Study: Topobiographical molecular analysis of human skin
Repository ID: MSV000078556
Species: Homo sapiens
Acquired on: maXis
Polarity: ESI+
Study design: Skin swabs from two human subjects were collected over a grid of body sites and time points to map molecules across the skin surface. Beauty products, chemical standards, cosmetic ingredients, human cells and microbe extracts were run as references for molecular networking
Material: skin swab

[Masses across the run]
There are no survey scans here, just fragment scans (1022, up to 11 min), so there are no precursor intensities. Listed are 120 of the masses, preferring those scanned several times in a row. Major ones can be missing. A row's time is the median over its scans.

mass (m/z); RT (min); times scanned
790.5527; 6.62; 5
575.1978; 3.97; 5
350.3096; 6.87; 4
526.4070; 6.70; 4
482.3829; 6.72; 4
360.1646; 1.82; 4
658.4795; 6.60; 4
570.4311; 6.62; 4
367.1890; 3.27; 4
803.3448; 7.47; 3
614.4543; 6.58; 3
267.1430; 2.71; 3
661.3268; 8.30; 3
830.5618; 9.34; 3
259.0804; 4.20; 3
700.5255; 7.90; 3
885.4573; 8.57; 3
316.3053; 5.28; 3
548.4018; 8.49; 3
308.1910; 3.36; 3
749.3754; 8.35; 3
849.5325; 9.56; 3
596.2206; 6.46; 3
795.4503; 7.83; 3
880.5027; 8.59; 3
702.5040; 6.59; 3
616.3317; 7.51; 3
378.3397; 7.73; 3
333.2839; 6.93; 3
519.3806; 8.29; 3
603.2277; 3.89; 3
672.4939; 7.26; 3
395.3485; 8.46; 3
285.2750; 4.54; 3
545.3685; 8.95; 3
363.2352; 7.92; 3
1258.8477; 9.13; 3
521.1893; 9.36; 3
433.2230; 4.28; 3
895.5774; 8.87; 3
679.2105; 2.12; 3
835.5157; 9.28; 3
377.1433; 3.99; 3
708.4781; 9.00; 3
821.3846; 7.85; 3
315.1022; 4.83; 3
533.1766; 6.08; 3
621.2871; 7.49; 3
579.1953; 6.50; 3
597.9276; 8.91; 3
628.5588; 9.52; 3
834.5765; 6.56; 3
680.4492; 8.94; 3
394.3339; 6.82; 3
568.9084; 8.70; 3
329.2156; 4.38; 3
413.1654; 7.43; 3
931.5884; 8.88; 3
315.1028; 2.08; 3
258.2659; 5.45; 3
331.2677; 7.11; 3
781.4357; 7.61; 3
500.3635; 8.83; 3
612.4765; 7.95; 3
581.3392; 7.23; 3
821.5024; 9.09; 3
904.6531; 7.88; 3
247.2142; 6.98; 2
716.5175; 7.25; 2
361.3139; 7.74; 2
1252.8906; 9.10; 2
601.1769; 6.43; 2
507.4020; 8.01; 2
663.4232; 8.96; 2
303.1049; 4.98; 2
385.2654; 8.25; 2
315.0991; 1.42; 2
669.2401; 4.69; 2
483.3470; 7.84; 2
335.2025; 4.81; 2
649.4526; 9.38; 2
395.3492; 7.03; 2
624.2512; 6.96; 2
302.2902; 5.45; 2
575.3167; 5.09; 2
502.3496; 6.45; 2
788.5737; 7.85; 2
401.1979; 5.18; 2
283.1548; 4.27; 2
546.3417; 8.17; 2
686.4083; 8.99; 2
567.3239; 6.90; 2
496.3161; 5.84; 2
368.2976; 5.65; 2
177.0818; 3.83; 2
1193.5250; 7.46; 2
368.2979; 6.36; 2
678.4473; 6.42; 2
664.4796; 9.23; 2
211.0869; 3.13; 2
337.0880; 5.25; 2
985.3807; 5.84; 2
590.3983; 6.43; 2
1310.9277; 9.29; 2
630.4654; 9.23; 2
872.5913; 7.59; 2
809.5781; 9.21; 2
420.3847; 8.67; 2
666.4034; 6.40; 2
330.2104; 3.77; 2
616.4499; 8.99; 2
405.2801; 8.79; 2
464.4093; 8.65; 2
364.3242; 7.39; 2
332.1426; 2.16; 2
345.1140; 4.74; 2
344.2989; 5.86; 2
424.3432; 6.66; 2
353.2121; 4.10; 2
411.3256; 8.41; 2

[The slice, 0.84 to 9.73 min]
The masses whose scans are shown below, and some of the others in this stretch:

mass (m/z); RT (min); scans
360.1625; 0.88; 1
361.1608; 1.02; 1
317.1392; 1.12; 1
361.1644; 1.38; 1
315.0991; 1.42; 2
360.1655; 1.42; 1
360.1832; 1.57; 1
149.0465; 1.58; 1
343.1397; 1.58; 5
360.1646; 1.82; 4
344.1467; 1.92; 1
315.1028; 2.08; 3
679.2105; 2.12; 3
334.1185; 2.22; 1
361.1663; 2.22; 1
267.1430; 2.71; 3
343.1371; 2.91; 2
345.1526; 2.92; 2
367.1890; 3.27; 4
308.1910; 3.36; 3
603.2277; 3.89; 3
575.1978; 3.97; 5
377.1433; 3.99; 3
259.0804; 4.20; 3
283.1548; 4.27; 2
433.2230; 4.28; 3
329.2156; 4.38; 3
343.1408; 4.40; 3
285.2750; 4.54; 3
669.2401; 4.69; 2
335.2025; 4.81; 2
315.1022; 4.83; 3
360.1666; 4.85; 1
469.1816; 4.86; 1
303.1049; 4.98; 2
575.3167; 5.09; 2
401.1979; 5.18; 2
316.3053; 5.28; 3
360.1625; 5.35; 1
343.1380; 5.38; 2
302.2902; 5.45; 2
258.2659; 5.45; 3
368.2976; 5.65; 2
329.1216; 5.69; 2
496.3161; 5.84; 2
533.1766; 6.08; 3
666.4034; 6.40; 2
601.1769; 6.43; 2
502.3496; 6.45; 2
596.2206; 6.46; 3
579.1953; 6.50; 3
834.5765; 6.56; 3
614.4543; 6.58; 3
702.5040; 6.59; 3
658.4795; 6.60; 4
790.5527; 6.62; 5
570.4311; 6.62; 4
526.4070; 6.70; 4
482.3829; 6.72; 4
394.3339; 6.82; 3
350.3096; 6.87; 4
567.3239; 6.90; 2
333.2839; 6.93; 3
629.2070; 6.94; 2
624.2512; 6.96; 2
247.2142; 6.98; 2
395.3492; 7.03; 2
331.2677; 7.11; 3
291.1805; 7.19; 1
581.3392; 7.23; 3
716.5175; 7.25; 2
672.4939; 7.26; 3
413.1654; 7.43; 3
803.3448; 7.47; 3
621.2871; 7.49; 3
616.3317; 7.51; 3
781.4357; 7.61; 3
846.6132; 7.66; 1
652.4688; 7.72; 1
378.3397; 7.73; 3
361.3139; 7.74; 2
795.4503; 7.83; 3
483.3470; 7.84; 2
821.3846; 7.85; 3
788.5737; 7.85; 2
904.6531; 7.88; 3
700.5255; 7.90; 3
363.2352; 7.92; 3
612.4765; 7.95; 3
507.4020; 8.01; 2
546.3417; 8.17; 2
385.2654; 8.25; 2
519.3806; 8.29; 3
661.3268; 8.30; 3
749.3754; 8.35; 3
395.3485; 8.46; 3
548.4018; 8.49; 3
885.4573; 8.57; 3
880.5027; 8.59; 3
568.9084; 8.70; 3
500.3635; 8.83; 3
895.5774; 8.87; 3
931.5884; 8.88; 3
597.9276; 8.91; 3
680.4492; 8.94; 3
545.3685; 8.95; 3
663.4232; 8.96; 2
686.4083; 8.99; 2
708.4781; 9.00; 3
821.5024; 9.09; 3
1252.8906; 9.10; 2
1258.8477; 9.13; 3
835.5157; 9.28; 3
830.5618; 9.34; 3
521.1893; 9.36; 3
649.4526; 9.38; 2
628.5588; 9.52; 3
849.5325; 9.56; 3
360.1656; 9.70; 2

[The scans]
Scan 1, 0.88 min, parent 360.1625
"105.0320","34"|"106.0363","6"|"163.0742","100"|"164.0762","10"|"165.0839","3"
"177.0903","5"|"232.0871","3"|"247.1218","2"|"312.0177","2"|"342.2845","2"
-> Tentative composition C16H26NO8+. A better scan would help confirm this.
Peak assignments:
- 177.0903: C11H13O2+
- 163.0742: C10H11O2+
- 105.0320: C7H5O+

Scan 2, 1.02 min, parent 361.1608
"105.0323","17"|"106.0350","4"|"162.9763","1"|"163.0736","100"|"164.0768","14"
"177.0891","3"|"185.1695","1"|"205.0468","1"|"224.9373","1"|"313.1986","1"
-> Tentative composition C20H25O6+. This ion alone may not settle the call.
Peak assignments:
- 163.0736: C10H11O2+
- 105.0323: C7H5O+

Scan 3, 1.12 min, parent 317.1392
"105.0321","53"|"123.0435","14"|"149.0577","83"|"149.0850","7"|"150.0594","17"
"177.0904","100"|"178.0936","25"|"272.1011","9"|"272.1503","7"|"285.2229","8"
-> Tentative composition C18H21O5+.
Peak assignments:
- 177.0904: C11H13O2+
- 149.0577: C9H9O2+
- 123.0435: C7H7O2+
- 105.0321: C7H5O+

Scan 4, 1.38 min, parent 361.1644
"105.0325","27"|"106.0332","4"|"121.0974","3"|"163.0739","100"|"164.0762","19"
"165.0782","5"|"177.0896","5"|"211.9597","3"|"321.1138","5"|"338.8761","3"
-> Tentative composition C20H25O6+. This ion alone may not settle the call.
Peak assignments:
- 177.0896: C11H13O2+
- 163.0739: C10H11O2+
- 105.0325: C7H5O+

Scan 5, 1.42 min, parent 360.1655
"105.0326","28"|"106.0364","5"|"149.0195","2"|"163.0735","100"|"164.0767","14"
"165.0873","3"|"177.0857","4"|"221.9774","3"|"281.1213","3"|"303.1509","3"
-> C16H26NO8+; most likely C16H22O8 as [M+NH4]+. No structure assigned. A better scan would help confirm this.
Peak assignments:
- 163.0735: C10H11O2+
- 105.0326: C7H5O+

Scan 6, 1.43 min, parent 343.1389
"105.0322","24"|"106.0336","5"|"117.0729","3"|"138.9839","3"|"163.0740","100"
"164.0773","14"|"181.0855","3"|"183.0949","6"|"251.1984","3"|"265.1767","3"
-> Tentative composition C16H23O8+. This ion alone may not settle the call.
Peak assignments:
- 163.0740: C10H11O2+
- 105.0322: C7H5O+

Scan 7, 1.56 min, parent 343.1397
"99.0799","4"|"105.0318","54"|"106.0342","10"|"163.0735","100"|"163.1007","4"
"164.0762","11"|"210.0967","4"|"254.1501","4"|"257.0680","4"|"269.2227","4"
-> Tentative composition C16H23O8+. This ion alone may not settle the call.
Peak assignments:
- 163.0735: C10H11O2+
- 105.0318: C7H5O+
- 99.0799: C6H11O+

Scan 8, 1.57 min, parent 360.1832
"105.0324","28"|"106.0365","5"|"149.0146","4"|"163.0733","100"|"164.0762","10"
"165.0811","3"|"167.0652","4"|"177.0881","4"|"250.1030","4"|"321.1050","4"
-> Likely Di(propylene glycol) dibenzoate, CC(COCC(C)OC(=O)c1ccccc1)OC(=O)c1ccccc1 or a close isomer (C20H22O5, [M+NH4]+). Class: Benzene and substituted derivatives.
Candidates for C20H22O5 [M+NH4]+, with the chance of each:
- Di(propylene glycol) dibenzoate, CC(COCC(C)OC(=O)c1ccccc1)OC(=O)c1ccccc1: 0.30
- 2-(2-benzoyloxypropoxy)propyl benzoate, CC(COC(=O)c1ccccc1)OCC(C)OC(=O)c1ccccc1: 0.14
- 2-(1-benzoyloxypropan-2-yloxy)propyl benzoate, CC(COC(=O)c1ccccc1)OC(C)COC(=O)c1ccccc1: 0.06
- 3-(3-benzoyloxypropoxy)propyl benzoate, O=C(OCCCOCCCOC(=O)c1ccccc1)c1ccccc1: 0.04
- none of these: 0.46
Peak assignments:
- 163.0733: C10H11O2+
- 105.0324: C7H5O+

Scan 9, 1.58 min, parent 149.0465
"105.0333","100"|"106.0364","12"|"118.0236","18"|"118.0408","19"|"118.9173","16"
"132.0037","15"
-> Tentative composition C6H5N4O+. A better scan would help confirm this.

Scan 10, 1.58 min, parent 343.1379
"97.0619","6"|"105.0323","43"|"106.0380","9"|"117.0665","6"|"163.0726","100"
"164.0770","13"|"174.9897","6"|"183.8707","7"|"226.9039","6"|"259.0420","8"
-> Tentative composition C16H23O8+. This ion alone may not settle the call.
Peak assignments:
- 259.0420: C10H11O8+ (loss of C6H12)
- 163.0726: C10H11O2+
- 105.0323: C7H5O+

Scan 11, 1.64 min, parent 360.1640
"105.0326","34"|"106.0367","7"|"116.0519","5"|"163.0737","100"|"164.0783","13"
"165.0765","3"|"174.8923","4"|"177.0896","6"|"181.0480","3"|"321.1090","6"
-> C16H26NO8+; most likely C16H22O8 as [M+NH4]+. No structure assigned. A better scan would help confirm this.
Peak assignments:
- 177.0896: C11H13O2+
- 163.0737: C10H11O2+
- 105.0326: C7H5O+

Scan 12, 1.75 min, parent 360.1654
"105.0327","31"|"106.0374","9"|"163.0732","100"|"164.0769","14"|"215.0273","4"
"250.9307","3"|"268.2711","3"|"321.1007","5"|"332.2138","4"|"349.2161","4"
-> C16H26NO8+; most likely C16H22O8 as [M+NH4]+. No structure assigned. A better scan would help confirm this.
Peak assignments:
- 163.0732: C10H11O2+
- 105.0327: C7H5O+

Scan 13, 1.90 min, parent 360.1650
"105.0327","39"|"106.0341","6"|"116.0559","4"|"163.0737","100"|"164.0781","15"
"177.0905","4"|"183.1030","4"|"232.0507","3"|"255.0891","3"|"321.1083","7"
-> C16H26NO8+; most likely C16H22O8 as [M+NH4]+. No structure assigned. A better scan would help confirm this.
Peak assignments:
- 177.0905: C11H13O2+
- 163.0737: C10H11O2+
- 105.0327: C7H5O+

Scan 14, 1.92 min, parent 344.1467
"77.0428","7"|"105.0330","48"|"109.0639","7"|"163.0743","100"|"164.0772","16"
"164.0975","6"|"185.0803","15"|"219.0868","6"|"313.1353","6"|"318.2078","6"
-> Tentative composition C19H22NO5+. A better scan would help confirm this.
Peak assignments:
- 185.0803: C9H13O4+
- 163.0743: C10H11O2+
- 109.0639: C7H9O+
- 105.0330: C7H5O+

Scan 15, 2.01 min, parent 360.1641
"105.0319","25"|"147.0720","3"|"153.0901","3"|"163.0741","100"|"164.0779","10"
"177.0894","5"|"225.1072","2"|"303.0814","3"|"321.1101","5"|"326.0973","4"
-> C16H26NO8+; most likely C16H22O8 as [M+NH4]+. No structure assigned. A better scan would help confirm this.
Peak assignments:
- 177.0894: C11H13O2+
- 163.0741: C10H11O2+
- 105.0319: C7H5O+

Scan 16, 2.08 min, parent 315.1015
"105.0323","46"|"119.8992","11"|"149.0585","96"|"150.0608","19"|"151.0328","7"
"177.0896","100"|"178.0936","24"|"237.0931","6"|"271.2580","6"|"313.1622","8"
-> Tentative composition C12H28OPS3+. This spectrum alone may not be enough to confirm it.

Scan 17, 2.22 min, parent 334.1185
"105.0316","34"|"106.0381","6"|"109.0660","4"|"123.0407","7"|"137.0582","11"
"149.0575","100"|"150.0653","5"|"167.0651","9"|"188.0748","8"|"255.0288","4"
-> Tentative composition C19H16N3O3+.
Peak assignments:
- 150.0653: C7H8N3O+
- 137.0582: C8H9O2+
- 109.0660: C7H9O+
- 106.0381: C5H4N3+

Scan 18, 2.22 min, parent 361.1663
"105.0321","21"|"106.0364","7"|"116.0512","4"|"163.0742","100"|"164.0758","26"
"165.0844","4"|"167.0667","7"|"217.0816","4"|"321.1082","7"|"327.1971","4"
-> Tentative composition C20H25O6+. This ion alone may not settle the call.
Peak assignments:
- 163.0742: C10H11O2+
- 105.0321: C7H5O+

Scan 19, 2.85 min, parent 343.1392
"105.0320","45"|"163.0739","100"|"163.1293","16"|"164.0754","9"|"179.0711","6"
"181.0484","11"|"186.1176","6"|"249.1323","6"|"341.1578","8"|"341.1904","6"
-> Tentative composition C17H19N4O4+. A better scan would help confirm this.
Peak assignments:
- 163.0739: C10H11O2+
- 105.0320: C7H5O+

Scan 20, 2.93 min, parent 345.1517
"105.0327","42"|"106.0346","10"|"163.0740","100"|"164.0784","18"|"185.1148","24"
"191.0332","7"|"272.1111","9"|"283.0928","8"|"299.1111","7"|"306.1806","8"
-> Tentative composition C14H26NaO8+. This spectrum alone may not be enough to confirm it.
Peak assignments:
- 299.1111: C12H20NaO7+ (loss of C2H6O)
- 163.0740: C10H11O2+
- 105.0327: C7H5O+

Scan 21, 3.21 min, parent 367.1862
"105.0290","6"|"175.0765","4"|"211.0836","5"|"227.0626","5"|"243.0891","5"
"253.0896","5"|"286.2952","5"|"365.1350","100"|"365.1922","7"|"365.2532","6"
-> Tentative composition C21H28NaO4+. This ion alone may not settle the call. Much of the strong signal is not assigned to this ion.

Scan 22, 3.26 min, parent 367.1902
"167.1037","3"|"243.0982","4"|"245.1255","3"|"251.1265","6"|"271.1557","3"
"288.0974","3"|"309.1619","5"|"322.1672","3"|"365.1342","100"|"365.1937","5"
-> Tentative composition C21H28NaO4+. This ion alone may not settle the call. Much of the strong signal is not assigned to this ion.

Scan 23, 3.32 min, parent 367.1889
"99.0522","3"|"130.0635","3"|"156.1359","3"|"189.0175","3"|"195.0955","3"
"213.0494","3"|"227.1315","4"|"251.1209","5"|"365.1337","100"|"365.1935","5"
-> Tentative composition C21H28NaO4+. This ion alone may not settle the call. Much of the strong signal is not assigned to this ion.

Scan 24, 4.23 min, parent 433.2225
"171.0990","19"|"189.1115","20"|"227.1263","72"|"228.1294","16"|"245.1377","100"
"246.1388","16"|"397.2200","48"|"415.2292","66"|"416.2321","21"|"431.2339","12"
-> Tentative composition C24H33O7+. This spectrum alone may not be enough to confirm it.
Peak assignments:
- 245.1377: C12H21O5+
- 227.1263: C12H19O4+
- 189.1115: C9H17O4+
- 171.0990: C9H15O3+

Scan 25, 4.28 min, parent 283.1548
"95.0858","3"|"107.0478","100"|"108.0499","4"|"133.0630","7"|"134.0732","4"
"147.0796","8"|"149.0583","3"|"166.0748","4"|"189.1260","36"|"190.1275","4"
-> Tentative composition C15H23O5+.
Peak assignments:
- 189.1260: C13H17O+ (loss of C2H6O4)
- 147.0796: C10H11O+
- 133.0630: C9H9O+
- 107.0478: C7H7O+

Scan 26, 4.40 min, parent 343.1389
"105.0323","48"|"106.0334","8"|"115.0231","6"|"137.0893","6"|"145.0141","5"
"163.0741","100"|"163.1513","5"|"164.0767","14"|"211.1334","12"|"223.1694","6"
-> Tentative composition C16H23O8+. This ion alone may not settle the call.
Peak assignments:
- 211.1334: C12H19O3+
- 163.0741: C10H11O2+
- 145.0141: C5H5O5+
- 105.0323: C7H5O+

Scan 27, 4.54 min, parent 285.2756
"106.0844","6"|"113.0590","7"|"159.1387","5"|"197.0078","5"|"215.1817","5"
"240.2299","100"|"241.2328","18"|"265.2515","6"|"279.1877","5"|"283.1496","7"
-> Tentative composition C18H37O2+. A better scan would help confirm this.

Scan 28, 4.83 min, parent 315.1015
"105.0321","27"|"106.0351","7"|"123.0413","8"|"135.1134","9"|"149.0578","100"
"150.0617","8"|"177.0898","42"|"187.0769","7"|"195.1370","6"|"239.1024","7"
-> Tentative composition C12H28OPS3+. This spectrum alone may not be enough to confirm it. Much of the strong signal is not assigned to this ion.

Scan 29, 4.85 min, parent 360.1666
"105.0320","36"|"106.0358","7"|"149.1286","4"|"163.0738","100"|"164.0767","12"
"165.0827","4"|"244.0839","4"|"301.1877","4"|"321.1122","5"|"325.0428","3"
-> C16H26NO8+; most likely C16H22O8 as [M+NH4]+. No structure assigned. A better scan would help confirm this.
Peak assignments:
- 163.0738: C10H11O2+
- 105.0320: C7H5O+

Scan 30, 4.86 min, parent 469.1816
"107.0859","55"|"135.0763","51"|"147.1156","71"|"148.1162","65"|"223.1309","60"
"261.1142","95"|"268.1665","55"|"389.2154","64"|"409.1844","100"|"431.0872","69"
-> Tentative composition C24H30NaO8+. A better scan would help confirm this.

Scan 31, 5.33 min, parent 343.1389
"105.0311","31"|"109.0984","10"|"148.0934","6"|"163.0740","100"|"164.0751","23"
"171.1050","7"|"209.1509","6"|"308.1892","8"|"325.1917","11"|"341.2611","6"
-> Tentative composition C16H23O8+. This ion alone may not settle the call.
Peak assignments:
- 209.1509: C13H21O2+
- 163.0740: C10H11O2+
- 105.0311: C7H5O+

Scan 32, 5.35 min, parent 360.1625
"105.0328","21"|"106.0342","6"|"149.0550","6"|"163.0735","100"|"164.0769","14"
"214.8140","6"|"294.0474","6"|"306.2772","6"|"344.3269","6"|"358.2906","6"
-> C16H26NO8+; most likely C16H22O8 as [M+NH4]+. No structure assigned. A better scan would help confirm this.
Peak assignments:
- 163.0735: C10H11O2+
- 105.0328: C7H5O+

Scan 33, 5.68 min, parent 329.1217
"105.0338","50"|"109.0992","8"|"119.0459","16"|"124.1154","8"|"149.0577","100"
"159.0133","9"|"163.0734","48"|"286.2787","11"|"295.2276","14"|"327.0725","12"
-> C16H17N4O4+; most likely C16H16N4O4 as [M+H]+. No structure assigned. A better scan would help confirm this.
Peak assignments:
- 163.0734: C10H11O2+
- 119.0459: C3H7N2O3+
- 109.0992: C8H13+
- 105.0338: C7H5O+

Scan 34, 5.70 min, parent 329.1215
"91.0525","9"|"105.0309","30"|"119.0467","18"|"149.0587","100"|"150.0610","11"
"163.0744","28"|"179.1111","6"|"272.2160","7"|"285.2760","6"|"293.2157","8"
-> C16H17N4O4+; most likely C16H16N4O4 as [M+H]+. No structure assigned. A better scan would help confirm this.
Peak assignments:
- 163.0744: C10H11O2+
- 149.0587: C9H9O2+
- 91.0525: C7H7+

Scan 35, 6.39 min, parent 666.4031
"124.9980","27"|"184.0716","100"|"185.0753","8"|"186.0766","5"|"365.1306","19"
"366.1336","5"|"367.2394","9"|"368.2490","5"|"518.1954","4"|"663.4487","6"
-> Probably PC 24:2;O3, C32H60NO11P, as [M+H]+. A better scan would help confirm this.
Peak assignments:
- 367.2394: C21H36O3P+
- 184.0716: C5H15NO4P+
- 124.9980: C2H6O4P+

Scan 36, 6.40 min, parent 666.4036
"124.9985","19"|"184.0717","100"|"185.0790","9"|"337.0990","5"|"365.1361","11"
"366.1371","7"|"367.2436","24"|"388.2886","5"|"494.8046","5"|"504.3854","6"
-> Probably PC 24:2;O3, C32H60NO11P, as [M+H]+. A better scan would help confirm this.
Peak assignments:
- 504.3854: C27H54NO7+
- 367.2436: C21H35O5+
- 185.0790: C9H13O4+
- 184.0717: C5H15NO4P+
- 124.9985: C2H6O4P+

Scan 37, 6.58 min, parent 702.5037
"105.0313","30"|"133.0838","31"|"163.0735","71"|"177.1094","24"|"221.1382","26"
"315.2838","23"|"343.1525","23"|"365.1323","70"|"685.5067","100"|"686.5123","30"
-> Tentative composition C38H73NO8P+. This spectrum alone may not be enough to confirm it.
Peak assignments:
- 163.0735: C10H11O2+
- 105.0313: C7H5O+

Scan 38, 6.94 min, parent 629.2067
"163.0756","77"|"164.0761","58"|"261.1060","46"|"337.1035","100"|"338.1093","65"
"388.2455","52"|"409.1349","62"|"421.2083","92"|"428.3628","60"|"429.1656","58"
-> Tentative composition C26H38NaO16+. This ion alone may not settle the call.
Peak assignments:
- 421.2083: C19H33O10+
- 409.1349: C16H25O12+
- 261.1060: C13H18NaO4+
- 163.0756: C10H11O2+

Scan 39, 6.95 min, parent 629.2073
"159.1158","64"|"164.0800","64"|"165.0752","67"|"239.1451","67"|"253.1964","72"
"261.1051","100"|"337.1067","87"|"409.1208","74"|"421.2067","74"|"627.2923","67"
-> Tentative composition C26H38NaO16+. This ion alone may not settle the call.
Peak assignments:
- 409.1208: C12H25O15+
- 261.1051: C13H18NaO4+
- 253.1964: C19H25+
- 239.1451: C10H23O6+
- 165.0752: C6H13O5+
- 159.1158: C12H15+

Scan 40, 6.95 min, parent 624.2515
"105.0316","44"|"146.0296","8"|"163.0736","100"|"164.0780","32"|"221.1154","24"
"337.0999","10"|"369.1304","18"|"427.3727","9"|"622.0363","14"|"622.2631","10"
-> Tentative composition C26H42NO16+.
Peak assignments:
- 221.1154: C13H17O3+
- 163.0736: C10H11O2+
- 105.0316: C7H5O+

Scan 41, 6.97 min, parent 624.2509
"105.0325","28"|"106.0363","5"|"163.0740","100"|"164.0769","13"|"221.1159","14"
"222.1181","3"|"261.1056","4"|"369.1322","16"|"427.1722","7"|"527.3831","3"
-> Tentative composition C26H42NO16+. A better scan would help confirm this.
Peak assignments:
- 427.1722: C24H27O7+
- 221.1159: C13H17O3+
- 163.0740: C10H11O2+
- 105.0325: C7H5O+

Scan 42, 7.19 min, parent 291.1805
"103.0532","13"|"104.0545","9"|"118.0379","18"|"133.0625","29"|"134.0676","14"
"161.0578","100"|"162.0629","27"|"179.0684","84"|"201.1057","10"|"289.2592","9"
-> Tentative composition C15H23N4O2+.
Candidates for C15H22N4O2 [M+H]+, with the chance of each:
- COc1ccc(C=CC(=O)NCCCCNC(=N)N)cc1 (in silico): 0.16
- none of these: 0.84
Peak assignments:
- 161.0578: C10H9O2+
- 118.0379: C6H4N3+
- 103.0532: C8H7+

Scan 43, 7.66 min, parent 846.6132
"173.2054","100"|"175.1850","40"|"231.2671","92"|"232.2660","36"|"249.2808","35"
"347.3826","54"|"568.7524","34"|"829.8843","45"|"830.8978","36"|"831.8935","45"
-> Tentative composition C46H89NO10P+. A better scan would help confirm this.

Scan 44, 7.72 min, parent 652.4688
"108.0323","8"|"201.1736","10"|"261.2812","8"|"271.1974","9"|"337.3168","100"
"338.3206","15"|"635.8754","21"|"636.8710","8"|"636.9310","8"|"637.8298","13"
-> Tentative composition C35H68NNaO6P+. This ion alone may not settle the call. Much of the strong signal is not assigned to this ion.

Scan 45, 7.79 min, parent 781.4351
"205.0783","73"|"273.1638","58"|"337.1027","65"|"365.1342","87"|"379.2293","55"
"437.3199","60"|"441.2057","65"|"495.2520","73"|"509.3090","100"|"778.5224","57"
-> C39H66NaO14+; most likely C39H66O14 as [M+Na]+. No structure assigned. This ion alone may not settle the call.
Peak assignments:
- 379.2293: C18H35O8+

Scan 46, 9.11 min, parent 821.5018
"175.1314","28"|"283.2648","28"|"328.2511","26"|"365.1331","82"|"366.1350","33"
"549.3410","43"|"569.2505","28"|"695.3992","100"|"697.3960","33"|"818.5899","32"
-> C43H74NaO13+; most likely C43H74O13 as [M+Na]+. No structure assigned. This ion alone may not settle the call.
Peak assignments:
- 283.2648: C18H35O2+
- 175.1314: C9H19O3+

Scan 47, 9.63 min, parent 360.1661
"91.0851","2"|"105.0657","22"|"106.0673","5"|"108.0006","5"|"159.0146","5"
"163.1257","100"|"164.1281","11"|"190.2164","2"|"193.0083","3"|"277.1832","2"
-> Tentative composition C16H26NO8+. A better scan would help confirm this. Much of the strong signal is not assigned to this ion.

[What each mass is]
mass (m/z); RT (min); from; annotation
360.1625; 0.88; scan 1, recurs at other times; tentatively C16H26NO8+ (perhaps background, or a peak's tail)
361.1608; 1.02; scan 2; tentatively C20H25O6+
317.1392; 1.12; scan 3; tentatively C18H21O5+
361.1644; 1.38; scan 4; tentatively C20H25O6+
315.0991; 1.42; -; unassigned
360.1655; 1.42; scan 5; probably C16H22O8 [M+NH4]+
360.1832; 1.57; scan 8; likely Di(propylene glycol) dibenzoate or an isomer, C20H22O5 [M+NH4]+, usually a lab contaminant
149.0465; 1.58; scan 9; tentatively C6H5N4O+
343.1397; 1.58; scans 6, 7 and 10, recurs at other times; tentatively C16H23O8+ (perhaps background, or a peak's tail)
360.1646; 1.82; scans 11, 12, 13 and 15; probably C16H22O8 [M+NH4]+
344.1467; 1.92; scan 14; tentatively C19H22NO5+
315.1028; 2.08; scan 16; tentatively C12H28OPS3+
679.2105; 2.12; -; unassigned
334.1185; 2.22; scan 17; tentatively C19H16N3O3+
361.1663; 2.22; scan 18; tentatively C20H25O6+
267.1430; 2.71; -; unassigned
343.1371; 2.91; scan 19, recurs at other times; tentatively C17H19N4O4+ (perhaps background, or a peak's tail)
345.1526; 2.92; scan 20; tentatively C14H26NaO8+
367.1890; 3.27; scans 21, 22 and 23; tentatively C21H28NaO4+ (the spectrum may be mixed)
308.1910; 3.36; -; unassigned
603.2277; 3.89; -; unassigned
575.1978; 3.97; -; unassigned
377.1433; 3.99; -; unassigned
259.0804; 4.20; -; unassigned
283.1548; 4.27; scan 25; tentatively C15H23O5+
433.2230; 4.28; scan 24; tentatively C24H33O7+
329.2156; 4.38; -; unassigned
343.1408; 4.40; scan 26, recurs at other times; tentatively C16H23O8+ (perhaps background, or a peak's tail)
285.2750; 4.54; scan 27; tentatively C18H37O2+
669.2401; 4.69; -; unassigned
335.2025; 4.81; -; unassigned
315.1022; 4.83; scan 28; tentatively C12H28OPS3+ (the spectrum may be mixed)
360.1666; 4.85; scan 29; probably C16H22O8 [M+NH4]+
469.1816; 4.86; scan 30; tentatively C24H30NaO8+
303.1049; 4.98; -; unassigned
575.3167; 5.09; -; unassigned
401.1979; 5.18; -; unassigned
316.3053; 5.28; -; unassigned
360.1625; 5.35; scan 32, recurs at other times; probably C16H22O8 [M+NH4]+ (perhaps background, or a peak's tail)
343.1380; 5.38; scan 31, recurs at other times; tentatively C16H23O8+ (perhaps background, or a peak's tail)
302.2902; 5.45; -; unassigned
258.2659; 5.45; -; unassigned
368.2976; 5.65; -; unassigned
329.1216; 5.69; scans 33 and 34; probably C16H16N4O4 [M+H]+
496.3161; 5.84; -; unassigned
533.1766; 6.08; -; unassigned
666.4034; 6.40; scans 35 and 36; likely PC 24:2;O3, C32H60NO11P [M+H]+
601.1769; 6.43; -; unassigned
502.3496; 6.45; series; probably an ethoxylated polymer, one of a series 44.026 Da apart in neutral mass
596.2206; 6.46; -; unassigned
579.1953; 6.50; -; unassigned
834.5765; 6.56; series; probably an ethoxylated polymer, one of a series 44.026 Da apart in neutral mass
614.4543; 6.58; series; probably an ethoxylated polymer, one of a series 44.026 Da apart in neutral mass
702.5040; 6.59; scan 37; tentatively C38H73NO8P+, in a PEG-type series, so probably a contaminant
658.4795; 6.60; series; probably an ethoxylated polymer, one of a series 44.026 Da apart in neutral mass
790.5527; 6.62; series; probably an ethoxylated polymer, one of a series 44.026 Da apart in neutral mass
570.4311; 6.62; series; probably an ethoxylated polymer, one of a series 44.026 Da apart in neutral mass
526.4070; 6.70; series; probably an ethoxylated polymer, one of a series 44.026 Da apart in neutral mass
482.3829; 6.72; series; probably an ethoxylated polymer, one of a series 44.026 Da apart in neutral mass
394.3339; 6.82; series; probably an ethoxylated polymer, one of a series 44.026 Da apart in neutral mass
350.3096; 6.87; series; probably an ethoxylated polymer, one of a series 44.026 Da apart in neutral mass
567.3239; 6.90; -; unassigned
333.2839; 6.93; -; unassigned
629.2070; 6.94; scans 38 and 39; tentatively C26H38NaO16+
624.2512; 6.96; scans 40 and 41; tentatively C26H42NO16+
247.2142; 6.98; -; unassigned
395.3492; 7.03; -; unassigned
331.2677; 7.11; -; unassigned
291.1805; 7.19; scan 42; tentatively C15H23N4O2+
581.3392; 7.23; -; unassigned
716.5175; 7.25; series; probably an ethoxylated polymer, one of a series 44.026 Da apart in neutral mass
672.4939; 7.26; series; probably an ethoxylated polymer, one of a series 44.026 Da apart in neutral mass
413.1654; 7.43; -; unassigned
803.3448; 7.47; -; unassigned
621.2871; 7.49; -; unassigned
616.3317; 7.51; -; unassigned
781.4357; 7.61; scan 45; probably C39H66O14 [M+Na]+
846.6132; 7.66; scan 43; tentatively C46H89NO10P+
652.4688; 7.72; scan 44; tentatively C35H68NNaO6P+ (the spectrum may be mixed)
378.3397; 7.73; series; probably an ethoxylated polymer, one of a series 44.026 Da apart in neutral mass
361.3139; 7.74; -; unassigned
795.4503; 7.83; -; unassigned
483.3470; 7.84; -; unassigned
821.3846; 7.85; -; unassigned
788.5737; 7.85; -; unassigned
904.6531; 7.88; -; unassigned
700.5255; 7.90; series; probably an ethoxylated polymer, one of a series 44.026 Da apart in neutral mass
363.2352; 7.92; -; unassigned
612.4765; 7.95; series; probably an ethoxylated polymer, one of a series 44.026 Da apart in neutral mass
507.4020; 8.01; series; probably an ethoxylated polymer, one of a series 44.026 Da apart in neutral mass
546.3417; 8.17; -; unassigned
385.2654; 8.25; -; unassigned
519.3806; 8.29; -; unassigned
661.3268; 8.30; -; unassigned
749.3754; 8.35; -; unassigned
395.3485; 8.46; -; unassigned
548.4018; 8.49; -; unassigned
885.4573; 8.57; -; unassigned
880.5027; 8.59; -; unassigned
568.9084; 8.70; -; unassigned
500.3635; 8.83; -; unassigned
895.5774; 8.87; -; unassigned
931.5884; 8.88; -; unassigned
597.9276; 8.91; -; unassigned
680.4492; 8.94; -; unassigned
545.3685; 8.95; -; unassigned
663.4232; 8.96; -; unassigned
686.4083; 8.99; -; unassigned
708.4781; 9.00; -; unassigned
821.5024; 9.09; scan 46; probably C43H74O13 [M+Na]+
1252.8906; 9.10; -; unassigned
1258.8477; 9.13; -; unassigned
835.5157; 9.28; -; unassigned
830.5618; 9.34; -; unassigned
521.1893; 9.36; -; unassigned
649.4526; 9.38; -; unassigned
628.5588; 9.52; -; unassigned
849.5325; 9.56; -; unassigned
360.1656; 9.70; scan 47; tentatively C16H26NO8+ (the spectrum may be mixed)